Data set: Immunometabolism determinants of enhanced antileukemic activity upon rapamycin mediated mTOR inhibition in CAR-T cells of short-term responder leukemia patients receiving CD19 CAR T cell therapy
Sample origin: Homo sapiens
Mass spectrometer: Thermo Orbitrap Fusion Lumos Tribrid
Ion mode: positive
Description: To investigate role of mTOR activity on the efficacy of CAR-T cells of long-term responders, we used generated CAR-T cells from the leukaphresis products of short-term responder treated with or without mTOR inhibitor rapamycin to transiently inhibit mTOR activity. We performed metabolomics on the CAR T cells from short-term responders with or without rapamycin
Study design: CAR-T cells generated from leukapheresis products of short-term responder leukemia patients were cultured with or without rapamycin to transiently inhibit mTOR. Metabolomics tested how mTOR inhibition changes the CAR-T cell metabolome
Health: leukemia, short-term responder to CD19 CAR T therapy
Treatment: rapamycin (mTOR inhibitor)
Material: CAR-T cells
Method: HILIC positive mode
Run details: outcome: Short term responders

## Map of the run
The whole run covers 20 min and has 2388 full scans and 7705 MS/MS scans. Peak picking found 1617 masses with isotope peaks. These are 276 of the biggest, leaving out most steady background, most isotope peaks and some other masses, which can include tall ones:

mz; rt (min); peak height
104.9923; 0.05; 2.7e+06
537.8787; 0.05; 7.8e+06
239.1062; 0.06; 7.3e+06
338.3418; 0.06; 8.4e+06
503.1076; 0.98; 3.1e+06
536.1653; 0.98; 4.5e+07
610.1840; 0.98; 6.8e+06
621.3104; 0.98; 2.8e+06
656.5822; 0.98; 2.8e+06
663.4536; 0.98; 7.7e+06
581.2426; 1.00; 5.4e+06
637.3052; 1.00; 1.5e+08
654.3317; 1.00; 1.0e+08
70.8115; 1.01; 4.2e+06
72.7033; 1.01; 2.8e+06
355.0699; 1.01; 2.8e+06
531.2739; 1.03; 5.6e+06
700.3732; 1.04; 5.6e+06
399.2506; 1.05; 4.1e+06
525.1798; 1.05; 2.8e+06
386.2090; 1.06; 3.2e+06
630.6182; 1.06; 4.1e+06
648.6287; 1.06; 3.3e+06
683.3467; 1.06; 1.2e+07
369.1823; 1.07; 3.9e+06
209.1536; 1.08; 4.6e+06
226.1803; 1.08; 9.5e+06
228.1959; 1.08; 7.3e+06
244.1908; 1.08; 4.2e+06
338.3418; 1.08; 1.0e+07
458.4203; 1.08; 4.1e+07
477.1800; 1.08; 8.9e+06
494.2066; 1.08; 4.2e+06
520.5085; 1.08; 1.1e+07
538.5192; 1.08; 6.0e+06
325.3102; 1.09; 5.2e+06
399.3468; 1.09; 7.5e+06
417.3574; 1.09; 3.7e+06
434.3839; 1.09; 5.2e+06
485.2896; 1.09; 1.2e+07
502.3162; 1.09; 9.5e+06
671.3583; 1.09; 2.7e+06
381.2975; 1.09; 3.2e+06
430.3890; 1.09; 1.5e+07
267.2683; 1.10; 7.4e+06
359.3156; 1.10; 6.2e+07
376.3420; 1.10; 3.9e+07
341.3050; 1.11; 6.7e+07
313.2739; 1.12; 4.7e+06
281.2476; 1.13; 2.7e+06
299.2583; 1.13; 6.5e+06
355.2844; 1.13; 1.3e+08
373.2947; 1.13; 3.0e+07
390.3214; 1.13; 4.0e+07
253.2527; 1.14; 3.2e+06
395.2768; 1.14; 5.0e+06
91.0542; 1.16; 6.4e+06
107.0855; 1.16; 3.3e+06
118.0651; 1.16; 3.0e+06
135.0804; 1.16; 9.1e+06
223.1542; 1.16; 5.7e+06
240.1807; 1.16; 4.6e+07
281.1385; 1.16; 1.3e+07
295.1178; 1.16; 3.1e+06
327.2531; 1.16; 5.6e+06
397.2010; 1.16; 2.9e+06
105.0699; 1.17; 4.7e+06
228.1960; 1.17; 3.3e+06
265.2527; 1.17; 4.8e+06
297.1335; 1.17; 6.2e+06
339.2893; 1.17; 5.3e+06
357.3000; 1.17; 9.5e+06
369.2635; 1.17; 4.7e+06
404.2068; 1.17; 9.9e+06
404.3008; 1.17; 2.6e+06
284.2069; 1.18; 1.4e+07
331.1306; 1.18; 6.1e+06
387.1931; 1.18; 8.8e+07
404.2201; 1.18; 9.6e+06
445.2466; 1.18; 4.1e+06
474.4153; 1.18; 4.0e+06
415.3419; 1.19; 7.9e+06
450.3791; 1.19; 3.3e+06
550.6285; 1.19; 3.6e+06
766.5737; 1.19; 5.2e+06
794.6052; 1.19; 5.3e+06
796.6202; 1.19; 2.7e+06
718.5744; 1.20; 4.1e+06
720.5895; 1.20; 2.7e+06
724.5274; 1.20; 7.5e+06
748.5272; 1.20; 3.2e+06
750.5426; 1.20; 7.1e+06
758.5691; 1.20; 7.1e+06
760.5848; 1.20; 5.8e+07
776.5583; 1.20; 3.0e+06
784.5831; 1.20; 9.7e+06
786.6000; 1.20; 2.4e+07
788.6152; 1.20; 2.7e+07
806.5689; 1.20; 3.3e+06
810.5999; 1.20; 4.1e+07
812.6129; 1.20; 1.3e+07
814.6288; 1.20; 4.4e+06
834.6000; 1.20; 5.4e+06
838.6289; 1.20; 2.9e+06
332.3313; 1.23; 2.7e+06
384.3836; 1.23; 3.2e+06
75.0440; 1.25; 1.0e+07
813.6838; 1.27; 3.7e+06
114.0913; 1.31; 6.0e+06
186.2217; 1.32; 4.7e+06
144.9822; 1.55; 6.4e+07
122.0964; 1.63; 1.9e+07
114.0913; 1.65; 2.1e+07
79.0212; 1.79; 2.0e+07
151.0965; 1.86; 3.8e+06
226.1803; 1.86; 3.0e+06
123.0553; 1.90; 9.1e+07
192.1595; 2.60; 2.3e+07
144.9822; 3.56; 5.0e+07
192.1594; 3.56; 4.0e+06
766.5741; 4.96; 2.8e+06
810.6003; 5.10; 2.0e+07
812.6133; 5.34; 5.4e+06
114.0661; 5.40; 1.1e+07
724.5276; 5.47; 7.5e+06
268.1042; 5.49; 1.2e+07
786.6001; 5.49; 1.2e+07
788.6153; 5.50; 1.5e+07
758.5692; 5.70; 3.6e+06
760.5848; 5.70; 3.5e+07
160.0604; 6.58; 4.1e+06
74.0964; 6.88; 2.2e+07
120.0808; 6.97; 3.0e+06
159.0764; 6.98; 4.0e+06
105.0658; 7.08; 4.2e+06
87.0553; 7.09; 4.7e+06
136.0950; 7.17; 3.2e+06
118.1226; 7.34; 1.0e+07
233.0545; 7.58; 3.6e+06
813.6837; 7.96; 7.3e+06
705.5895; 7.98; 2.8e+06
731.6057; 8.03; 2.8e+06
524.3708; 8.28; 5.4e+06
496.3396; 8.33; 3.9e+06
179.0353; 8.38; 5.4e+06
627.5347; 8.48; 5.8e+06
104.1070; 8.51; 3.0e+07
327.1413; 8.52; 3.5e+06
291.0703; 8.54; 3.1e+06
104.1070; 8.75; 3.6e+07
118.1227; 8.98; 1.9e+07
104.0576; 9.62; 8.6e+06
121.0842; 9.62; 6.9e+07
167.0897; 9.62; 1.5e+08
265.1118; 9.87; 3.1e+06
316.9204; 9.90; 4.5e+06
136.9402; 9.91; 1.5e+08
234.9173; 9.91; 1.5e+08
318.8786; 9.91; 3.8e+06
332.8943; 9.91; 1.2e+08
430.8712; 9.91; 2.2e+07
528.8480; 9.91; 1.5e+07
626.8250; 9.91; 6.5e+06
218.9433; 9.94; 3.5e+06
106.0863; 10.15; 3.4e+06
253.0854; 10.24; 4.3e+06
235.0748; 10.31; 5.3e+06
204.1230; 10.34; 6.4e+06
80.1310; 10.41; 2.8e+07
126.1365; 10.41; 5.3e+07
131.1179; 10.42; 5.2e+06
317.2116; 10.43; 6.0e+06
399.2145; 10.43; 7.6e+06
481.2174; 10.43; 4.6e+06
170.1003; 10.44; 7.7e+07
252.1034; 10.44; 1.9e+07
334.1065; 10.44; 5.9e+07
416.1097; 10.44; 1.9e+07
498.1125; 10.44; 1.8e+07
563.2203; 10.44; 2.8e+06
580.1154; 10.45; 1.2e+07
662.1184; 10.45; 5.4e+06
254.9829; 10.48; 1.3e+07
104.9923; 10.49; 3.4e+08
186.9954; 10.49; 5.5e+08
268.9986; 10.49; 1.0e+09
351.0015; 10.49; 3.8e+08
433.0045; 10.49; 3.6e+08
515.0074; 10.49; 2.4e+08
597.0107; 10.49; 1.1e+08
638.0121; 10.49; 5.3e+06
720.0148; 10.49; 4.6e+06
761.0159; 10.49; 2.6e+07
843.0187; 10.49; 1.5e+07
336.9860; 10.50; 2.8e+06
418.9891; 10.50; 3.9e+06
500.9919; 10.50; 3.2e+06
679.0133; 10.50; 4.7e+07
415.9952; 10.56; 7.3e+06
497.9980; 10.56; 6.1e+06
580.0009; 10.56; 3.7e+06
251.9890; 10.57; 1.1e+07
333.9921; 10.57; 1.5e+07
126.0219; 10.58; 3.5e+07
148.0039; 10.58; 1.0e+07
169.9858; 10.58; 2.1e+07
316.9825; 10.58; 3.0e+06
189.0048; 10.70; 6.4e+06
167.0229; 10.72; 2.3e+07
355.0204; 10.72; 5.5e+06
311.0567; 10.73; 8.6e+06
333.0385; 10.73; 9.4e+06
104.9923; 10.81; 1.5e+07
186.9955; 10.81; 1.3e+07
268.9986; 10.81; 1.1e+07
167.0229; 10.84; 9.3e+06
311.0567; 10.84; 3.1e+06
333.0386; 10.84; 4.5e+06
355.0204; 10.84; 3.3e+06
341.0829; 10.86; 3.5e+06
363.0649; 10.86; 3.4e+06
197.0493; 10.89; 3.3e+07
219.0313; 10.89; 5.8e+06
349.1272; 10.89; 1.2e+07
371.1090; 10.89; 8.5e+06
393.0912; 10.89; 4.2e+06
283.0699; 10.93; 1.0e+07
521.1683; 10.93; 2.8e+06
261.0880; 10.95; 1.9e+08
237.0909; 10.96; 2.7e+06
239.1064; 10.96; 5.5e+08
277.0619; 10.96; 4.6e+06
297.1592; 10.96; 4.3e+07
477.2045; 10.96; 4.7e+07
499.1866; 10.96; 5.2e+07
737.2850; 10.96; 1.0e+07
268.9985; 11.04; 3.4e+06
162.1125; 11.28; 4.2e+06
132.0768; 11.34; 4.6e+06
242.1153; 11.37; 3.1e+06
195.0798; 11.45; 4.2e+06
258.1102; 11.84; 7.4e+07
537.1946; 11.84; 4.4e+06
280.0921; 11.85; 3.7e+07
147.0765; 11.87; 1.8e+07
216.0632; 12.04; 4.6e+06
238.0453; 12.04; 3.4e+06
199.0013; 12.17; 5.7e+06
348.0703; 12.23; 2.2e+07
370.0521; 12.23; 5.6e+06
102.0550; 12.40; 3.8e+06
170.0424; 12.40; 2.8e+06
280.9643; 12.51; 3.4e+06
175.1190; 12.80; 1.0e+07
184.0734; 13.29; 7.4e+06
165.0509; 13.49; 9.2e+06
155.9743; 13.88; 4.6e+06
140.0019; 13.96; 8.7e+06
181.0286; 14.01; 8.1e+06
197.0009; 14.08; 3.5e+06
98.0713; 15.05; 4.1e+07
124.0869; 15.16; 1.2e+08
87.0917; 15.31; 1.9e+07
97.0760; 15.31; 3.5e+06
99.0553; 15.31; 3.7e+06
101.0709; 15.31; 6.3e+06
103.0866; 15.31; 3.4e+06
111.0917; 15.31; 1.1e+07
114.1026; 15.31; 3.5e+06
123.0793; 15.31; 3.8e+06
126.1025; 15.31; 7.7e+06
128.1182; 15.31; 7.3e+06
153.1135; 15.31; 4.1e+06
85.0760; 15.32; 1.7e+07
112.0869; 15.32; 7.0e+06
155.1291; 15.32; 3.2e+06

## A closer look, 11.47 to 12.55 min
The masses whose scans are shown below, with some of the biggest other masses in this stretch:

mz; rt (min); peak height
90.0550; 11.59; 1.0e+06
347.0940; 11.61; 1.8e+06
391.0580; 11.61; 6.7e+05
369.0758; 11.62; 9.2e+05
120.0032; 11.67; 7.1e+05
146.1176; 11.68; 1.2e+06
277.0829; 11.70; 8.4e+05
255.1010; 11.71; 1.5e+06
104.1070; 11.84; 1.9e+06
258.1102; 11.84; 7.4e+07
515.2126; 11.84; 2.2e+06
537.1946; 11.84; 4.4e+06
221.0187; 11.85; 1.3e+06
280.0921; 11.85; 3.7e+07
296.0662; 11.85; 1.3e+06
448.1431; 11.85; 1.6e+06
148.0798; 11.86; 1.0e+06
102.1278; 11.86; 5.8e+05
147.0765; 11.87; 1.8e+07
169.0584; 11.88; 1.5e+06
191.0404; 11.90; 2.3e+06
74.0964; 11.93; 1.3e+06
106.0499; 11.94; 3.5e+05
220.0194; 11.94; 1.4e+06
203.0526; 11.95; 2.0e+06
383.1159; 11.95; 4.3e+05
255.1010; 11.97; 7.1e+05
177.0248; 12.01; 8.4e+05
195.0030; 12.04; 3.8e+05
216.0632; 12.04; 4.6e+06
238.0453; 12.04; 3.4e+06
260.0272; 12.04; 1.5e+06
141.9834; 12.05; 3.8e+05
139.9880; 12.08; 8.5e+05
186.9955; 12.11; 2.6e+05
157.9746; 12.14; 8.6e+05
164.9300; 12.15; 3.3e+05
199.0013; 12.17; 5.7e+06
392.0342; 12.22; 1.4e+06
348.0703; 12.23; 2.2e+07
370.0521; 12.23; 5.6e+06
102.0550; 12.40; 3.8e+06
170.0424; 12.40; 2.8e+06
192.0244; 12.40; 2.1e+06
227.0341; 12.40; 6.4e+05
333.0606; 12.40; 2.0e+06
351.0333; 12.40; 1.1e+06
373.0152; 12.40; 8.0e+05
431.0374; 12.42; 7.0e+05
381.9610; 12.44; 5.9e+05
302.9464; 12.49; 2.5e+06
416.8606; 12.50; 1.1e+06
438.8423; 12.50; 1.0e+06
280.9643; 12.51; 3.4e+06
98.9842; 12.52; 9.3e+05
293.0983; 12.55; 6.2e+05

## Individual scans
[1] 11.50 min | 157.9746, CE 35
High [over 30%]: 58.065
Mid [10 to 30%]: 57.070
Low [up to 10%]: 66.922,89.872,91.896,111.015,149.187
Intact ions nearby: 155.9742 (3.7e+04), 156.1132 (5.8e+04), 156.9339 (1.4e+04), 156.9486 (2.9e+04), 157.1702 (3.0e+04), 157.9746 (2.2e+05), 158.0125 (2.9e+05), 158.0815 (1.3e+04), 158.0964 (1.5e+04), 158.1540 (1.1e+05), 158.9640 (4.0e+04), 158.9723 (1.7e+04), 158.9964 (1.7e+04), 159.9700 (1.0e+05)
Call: Unassigned. The spectrum may be mixed.

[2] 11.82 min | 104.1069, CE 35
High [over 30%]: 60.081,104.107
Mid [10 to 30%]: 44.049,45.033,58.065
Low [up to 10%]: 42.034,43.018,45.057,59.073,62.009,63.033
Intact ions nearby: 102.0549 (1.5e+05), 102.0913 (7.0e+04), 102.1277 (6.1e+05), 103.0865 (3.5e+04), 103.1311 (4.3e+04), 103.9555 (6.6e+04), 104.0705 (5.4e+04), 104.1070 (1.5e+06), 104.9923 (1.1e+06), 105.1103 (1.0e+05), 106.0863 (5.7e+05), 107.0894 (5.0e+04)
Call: Level 2: Choline | C5H14NO | [M]+ | C(CO)[N+](C)(C)C

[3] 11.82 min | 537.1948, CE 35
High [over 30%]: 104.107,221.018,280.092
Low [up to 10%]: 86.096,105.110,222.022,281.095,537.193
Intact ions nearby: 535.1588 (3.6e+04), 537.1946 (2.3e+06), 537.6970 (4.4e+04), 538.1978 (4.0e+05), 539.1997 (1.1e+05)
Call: Ion formula C16H40N2NaO12P2+; adduct and structure open.

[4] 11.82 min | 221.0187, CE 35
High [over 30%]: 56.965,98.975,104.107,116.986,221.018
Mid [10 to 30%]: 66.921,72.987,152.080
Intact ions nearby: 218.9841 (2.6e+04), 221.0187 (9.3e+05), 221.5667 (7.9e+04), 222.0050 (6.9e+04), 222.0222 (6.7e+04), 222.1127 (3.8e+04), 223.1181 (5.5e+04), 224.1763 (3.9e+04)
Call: Comes out with scan 3, whose fragments include this mass, so it may be a piece formed before the scan. Without that clue: Ion formula C5H11NaO6P+; adduct and structure open. Possibly formed in the source. Some main peaks are unassigned, so the spectrum may be mixed.

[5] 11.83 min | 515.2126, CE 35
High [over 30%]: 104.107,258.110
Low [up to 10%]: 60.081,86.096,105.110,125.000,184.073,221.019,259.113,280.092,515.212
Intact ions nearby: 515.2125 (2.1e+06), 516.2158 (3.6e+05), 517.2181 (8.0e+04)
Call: Ion formula C16H41N2O12P2+; adduct and structure open. Likely class: Glycerophospholipids.

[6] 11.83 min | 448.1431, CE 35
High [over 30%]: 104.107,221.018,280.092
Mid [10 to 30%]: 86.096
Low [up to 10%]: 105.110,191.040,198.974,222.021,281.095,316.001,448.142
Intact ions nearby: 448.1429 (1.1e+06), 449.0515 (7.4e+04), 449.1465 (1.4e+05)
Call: By mass alone: 104.107 C5H14NO+, 86.096 C5H12N+.

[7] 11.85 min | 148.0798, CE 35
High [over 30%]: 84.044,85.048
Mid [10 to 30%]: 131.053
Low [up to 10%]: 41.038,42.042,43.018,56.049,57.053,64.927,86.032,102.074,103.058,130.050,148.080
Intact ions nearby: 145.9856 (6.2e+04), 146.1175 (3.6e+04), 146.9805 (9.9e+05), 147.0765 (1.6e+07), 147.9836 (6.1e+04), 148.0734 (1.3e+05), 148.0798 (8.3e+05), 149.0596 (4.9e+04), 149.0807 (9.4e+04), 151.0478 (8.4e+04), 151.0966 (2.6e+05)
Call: Ion formula C5H11N2O3+; adduct and structure open. The selected precursor is its M+1 isotope peak.

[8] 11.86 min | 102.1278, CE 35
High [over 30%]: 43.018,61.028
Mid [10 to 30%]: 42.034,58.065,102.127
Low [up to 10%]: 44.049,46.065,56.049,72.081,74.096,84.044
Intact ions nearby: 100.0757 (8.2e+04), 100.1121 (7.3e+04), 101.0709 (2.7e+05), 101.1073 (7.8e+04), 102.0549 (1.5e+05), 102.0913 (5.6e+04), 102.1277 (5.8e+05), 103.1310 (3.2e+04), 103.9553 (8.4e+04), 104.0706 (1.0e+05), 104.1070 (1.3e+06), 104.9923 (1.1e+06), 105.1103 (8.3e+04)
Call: Ion formula C6H16N+; adduct and structure open. Some main peaks are unassigned, so the spectrum may be mixed.

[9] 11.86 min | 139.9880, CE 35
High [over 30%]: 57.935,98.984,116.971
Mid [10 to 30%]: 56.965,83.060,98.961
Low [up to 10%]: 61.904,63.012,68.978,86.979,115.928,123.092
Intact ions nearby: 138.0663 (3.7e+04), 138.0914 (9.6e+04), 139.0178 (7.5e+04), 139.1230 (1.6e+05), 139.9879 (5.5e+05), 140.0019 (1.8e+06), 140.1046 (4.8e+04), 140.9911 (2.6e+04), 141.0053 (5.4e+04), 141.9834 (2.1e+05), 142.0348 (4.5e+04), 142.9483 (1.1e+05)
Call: Likely inorganic or metal-containing ion. A better scan would help confirm this. The spectrum may be mixed.

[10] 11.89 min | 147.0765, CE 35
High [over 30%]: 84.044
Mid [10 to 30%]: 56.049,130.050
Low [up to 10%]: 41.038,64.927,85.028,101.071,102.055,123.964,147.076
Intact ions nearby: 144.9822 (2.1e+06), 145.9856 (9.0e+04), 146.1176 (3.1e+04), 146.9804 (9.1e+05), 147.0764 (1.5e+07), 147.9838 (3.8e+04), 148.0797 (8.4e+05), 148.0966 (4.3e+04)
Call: Glutamine, C5H10N2O3, [M+H]+, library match (level 2). SMILES N=C(O)CCC(N)C(=O)O

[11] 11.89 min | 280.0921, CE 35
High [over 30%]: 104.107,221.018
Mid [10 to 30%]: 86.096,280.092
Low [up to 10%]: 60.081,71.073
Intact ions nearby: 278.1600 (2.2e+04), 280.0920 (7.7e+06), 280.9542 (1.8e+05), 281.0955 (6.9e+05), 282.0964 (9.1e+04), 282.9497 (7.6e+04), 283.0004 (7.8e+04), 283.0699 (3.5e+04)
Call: [M+Na]+, C8H20NO6P, C[N+](C)(C)CCOP(=O)([O-])OCC(O)CO, Glycero-3-phosphocholine [level 2]

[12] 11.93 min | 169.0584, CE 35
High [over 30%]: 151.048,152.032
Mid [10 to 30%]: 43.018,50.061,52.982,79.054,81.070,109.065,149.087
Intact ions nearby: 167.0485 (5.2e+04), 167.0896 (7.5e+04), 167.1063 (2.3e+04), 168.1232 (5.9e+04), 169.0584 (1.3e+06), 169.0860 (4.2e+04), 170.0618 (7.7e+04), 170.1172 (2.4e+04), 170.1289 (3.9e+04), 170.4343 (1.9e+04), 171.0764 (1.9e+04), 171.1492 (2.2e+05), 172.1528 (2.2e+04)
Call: Elutes with scan 10, and the two masses fit one molecule, C5H10N2O3, as [M+H]+ there and [M+Na]+ here. Likely Glutamine, NC(=O)CCC(N)C(=O)O (C5H10N2O3, [M+Na]+).
Candidates for C5H10N2O3 [M+Na]+, with the chance of each: Glutamine, NC(=O)CCC(N)C(=O)O (0.86); none of these (0.14)

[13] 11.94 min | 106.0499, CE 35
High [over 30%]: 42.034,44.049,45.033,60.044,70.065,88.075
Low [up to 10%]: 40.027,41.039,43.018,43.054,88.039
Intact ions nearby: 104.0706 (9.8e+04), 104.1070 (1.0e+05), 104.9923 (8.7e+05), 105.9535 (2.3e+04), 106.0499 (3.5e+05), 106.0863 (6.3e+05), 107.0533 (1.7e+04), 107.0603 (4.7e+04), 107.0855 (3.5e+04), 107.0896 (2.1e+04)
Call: Likely SERINE, NC(CO)C(=O)O (C3H7NO3, [M+H]+). The spectrum may be mixed.
Candidates for C3H7NO3 [M+H]+, with the chance of each: SERINE, NC(CO)C(=O)O (0.88); none of these (0.12)

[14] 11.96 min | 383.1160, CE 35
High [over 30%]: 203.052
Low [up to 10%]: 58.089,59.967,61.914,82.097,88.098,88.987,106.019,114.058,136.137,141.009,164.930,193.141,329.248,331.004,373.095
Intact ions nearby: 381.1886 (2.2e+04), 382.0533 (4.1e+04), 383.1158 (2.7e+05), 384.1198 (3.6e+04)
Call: Ion formula probably C12H24NaO12+.

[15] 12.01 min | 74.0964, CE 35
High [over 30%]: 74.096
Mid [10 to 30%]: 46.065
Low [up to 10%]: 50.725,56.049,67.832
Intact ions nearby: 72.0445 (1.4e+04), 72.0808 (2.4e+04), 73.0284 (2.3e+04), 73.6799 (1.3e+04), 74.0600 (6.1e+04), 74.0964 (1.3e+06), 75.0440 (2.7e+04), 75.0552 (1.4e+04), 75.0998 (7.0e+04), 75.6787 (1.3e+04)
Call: Ion formula C4H12N+; adduct and structure open. Likely class: Organonitrogen compounds. Possibly formed in the source.

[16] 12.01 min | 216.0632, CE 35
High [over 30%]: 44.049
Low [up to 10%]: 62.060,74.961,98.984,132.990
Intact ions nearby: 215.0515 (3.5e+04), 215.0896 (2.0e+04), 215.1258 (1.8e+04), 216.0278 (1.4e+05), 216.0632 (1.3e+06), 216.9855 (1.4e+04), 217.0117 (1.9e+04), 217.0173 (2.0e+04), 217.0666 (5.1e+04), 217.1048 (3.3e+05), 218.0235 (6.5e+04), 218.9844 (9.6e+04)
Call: Likely glycerol-3-phosphoethanolamine, NCCOP(=O)(O)OCC(O)CO (C5H14NO6P, [M+H]+).
Candidates for C5H14NO6P [M+H]+, with the chance of each: glycerol-3-phosphoethanolamine, NCCOP(=O)(O)OCC(O)CO (0.77); none of these (0.23)

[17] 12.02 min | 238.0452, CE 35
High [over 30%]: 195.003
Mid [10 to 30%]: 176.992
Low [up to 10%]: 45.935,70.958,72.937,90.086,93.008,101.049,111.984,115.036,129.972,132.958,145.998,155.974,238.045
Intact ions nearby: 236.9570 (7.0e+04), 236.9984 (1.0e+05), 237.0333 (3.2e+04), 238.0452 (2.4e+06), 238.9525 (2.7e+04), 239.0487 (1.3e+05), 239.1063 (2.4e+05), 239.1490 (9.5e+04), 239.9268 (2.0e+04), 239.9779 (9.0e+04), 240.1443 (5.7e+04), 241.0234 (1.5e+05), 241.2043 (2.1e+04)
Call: Comes out with scan 16, and together they fit one molecule, C5H14NO6P, as [M+H]+ there and [M+Na]+ here. Tentatively glycerol-3-phosphoethanolamine, NCCOP(=O)(O)OCC(O)CO (C5H14NO6P, [M+Na]+).
Candidates for C5H14NO6P [M+Na]+, with the chance of each: glycerol-3-phosphoethanolamine, NCCOP(=O)(O)OCC(O)CO (0.60); none of these (0.40)

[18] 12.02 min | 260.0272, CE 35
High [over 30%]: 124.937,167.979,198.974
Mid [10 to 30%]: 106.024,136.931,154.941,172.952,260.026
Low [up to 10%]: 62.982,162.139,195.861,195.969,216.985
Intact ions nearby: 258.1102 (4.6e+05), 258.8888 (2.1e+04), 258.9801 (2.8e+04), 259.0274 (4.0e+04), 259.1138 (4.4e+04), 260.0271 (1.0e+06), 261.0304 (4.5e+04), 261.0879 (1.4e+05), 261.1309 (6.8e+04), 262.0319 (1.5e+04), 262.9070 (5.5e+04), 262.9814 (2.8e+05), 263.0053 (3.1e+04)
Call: Comes out with scan 16, and together they fit one molecule, C5H14NO6P, as [M+H]+ there and [M+2Na-H]+ here. From this scan alone: Likely inorganic or metal-containing ion.

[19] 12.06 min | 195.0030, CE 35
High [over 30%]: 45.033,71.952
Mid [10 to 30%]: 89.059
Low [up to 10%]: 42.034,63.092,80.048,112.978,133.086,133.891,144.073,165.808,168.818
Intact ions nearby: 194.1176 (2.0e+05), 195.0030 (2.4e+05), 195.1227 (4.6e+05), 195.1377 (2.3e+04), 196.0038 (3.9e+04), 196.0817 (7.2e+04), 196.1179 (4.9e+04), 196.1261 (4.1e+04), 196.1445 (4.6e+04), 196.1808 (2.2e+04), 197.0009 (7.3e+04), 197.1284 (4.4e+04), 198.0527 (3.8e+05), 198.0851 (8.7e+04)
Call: No annotation. The spectrum may be mixed.

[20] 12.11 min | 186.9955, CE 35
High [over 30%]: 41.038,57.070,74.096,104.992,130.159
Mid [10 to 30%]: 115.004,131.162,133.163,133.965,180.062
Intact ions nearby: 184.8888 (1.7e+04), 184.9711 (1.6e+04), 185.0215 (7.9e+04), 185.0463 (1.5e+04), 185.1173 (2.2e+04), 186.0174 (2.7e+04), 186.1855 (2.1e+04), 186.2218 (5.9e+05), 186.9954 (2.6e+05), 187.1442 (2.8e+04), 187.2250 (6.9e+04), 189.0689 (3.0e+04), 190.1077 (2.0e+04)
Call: Unknown.

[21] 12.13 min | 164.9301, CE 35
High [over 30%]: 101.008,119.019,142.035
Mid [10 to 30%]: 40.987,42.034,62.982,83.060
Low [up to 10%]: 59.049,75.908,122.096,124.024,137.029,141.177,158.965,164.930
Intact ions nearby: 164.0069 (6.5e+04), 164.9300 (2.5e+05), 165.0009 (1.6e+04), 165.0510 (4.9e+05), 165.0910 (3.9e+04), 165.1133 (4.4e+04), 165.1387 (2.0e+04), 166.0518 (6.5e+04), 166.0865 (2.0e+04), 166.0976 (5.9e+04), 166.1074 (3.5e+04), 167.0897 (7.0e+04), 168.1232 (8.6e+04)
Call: No annotation. The spectrum may be mixed.

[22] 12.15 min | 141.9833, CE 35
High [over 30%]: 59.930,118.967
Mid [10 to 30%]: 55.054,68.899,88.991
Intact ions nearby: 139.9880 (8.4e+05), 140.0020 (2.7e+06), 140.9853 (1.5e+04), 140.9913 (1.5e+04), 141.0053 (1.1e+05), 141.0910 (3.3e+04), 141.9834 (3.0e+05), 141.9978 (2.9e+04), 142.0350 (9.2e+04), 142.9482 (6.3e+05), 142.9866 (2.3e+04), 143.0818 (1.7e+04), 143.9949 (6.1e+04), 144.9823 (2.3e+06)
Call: Likely inorganic or metal-containing ion.

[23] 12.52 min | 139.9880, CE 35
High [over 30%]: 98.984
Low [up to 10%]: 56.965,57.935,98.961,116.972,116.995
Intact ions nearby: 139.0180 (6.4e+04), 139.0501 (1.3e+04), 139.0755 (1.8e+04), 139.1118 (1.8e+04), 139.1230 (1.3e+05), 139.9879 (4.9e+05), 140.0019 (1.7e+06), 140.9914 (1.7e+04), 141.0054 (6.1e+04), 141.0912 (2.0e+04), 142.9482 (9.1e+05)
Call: Likely inorganic or metal-containing ion. The spectrum may be mixed.

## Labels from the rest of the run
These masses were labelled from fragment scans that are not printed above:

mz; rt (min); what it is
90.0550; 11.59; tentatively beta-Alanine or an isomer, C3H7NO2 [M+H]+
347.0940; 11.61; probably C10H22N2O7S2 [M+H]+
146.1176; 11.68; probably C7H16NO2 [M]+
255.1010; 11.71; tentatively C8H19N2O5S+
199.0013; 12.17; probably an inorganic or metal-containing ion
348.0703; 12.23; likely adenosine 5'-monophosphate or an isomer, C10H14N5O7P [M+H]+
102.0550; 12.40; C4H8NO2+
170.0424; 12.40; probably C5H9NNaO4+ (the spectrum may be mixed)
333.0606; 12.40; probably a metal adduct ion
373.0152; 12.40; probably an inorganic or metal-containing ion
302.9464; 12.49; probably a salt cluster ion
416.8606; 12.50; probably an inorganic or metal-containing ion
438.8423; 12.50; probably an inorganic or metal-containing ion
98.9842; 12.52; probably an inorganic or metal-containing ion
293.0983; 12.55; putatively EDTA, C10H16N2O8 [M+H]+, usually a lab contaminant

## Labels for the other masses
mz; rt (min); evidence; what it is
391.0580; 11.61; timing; probably [M+2Na-H]+ of the molecule that gives 347.0940 (C10H22N2O7S2)
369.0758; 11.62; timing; probably [M+Na]+ of the molecule that gives 347.0940 (C10H22N2O7S2)
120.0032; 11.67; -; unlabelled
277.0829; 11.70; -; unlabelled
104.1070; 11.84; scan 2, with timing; putatively Choline, C5H14NO [M]+, though it may just be an in-source fragment of the molecule that gives 280.0921 (putatively Glycero-3-phosphocholine)
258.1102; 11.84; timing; probably [M+H]+ of the molecule that gives 280.0921 (putatively Glycero-3-phosphocholine)
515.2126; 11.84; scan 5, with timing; probably [2M+H]+ of the molecule that gives 280.0921 (putatively Glycero-3-phosphocholine)
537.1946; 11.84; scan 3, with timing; probably [2M+Na]+ of the molecule that gives 280.0921 (putatively Glycero-3-phosphocholine)
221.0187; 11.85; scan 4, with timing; C5H11NaO6P+, probably an in-source fragment of the molecule that gives 280.0921 (putatively Glycero-3-phosphocholine)
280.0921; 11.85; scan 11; putatively Glycero-3-phosphocholine, C8H20NO6P [M+Na]+
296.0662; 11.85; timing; probably [M+K]+ of the molecule that gives 280.0921 (putatively Glycero-3-phosphocholine)
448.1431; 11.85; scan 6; unlabelled
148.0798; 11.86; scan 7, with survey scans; probably an isotope peak of 147.0765
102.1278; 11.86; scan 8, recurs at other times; probably C6H16N+ (the spectrum may be mixed) (perhaps background, or a peak's tail)
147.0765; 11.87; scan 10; putatively Glutamine, C5H10N2O3 [M+H]+
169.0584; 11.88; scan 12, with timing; probably [M+Na]+ of the molecule that gives 147.0765 (putatively Glutamine)
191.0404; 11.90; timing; probably [M+2Na-H]+ of the molecule that gives 147.0765 (putatively Glutamine)
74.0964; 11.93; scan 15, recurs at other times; C4H12N+ (perhaps background, or a peak's tail)
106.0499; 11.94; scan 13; likely SERINE, C3H7NO3 [M+H]+ (the spectrum may be mixed)
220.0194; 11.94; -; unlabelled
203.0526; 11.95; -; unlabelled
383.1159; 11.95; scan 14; tentatively C12H24NaO12+
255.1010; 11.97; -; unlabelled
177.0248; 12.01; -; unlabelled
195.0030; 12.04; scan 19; unlabelled
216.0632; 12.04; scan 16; likely glycerol-3-phosphoethanolamine, C5H14NO6P [M+H]+
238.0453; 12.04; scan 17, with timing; probably [M+Na]+ of the molecule that gives 216.0632 (likely glycerol-3-phosphoethanolamine)
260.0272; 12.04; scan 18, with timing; probably [M+2Na-H]+ of the molecule that gives 216.0632 (likely glycerol-3-phosphoethanolamine)
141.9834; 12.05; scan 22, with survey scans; probably an isotope peak of 139.9880
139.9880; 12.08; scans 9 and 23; probably an inorganic or metal-containing ion
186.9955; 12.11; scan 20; unlabelled
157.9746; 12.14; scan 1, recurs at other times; unlabelled (perhaps background, or a peak's tail)
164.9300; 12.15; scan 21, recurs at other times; unlabelled (perhaps background, or a peak's tail)
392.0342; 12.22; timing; probably [M+2Na-H]+ of the molecule that gives 348.0703 (likely adenosine 5'-monophosphate or an isomer)
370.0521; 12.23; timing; probably [M+Na]+ of the molecule that gives 348.0703 (likely adenosine 5'-monophosphate or an isomer)
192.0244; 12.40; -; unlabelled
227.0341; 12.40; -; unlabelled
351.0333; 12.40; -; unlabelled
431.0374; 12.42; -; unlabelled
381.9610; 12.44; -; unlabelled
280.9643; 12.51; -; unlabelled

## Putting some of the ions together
- At 11.61 min, 3 masses probably come from one molecule, C10H22N2O7S2: 347.0940 [M+H]+, 369.0758 [M+Na]+ and 391.0580 [M+2Na-H]+.
- At 11.85 min, 6 masses probably come from one molecule, putatively Glycero-3-phosphocholine (C8H20NO6P): 280.0921 [M+Na]+, 258.1102 [M+H]+, 296.0662 [M+K]+, 515.2126 [2M+H]+, 537.1946 [2M+Na]+ and 221.0187 fragment.
- At 11.87 min, 3 masses probably come from one molecule, putatively Glutamine (C5H10N2O3): 147.0765 [M+H]+, 169.0584 [M+Na]+ and 191.0404 [M+2Na-H]+.
- At 12.04 min, 3 masses probably come from one molecule, likely glycerol-3-phosphoethanolamine (C5H14NO6P): 216.0632 [M+H]+, 238.0453 [M+Na]+ and 260.0272 [M+2Na-H]+.
- At 12.23 min, 3 masses probably come from one molecule, likely adenosine 5'-monophosphate or an isomer (C10H14N5O7P): 348.0703 [M+H]+, 370.0521 [M+Na]+ and 392.0342 [M+2Na-H]+.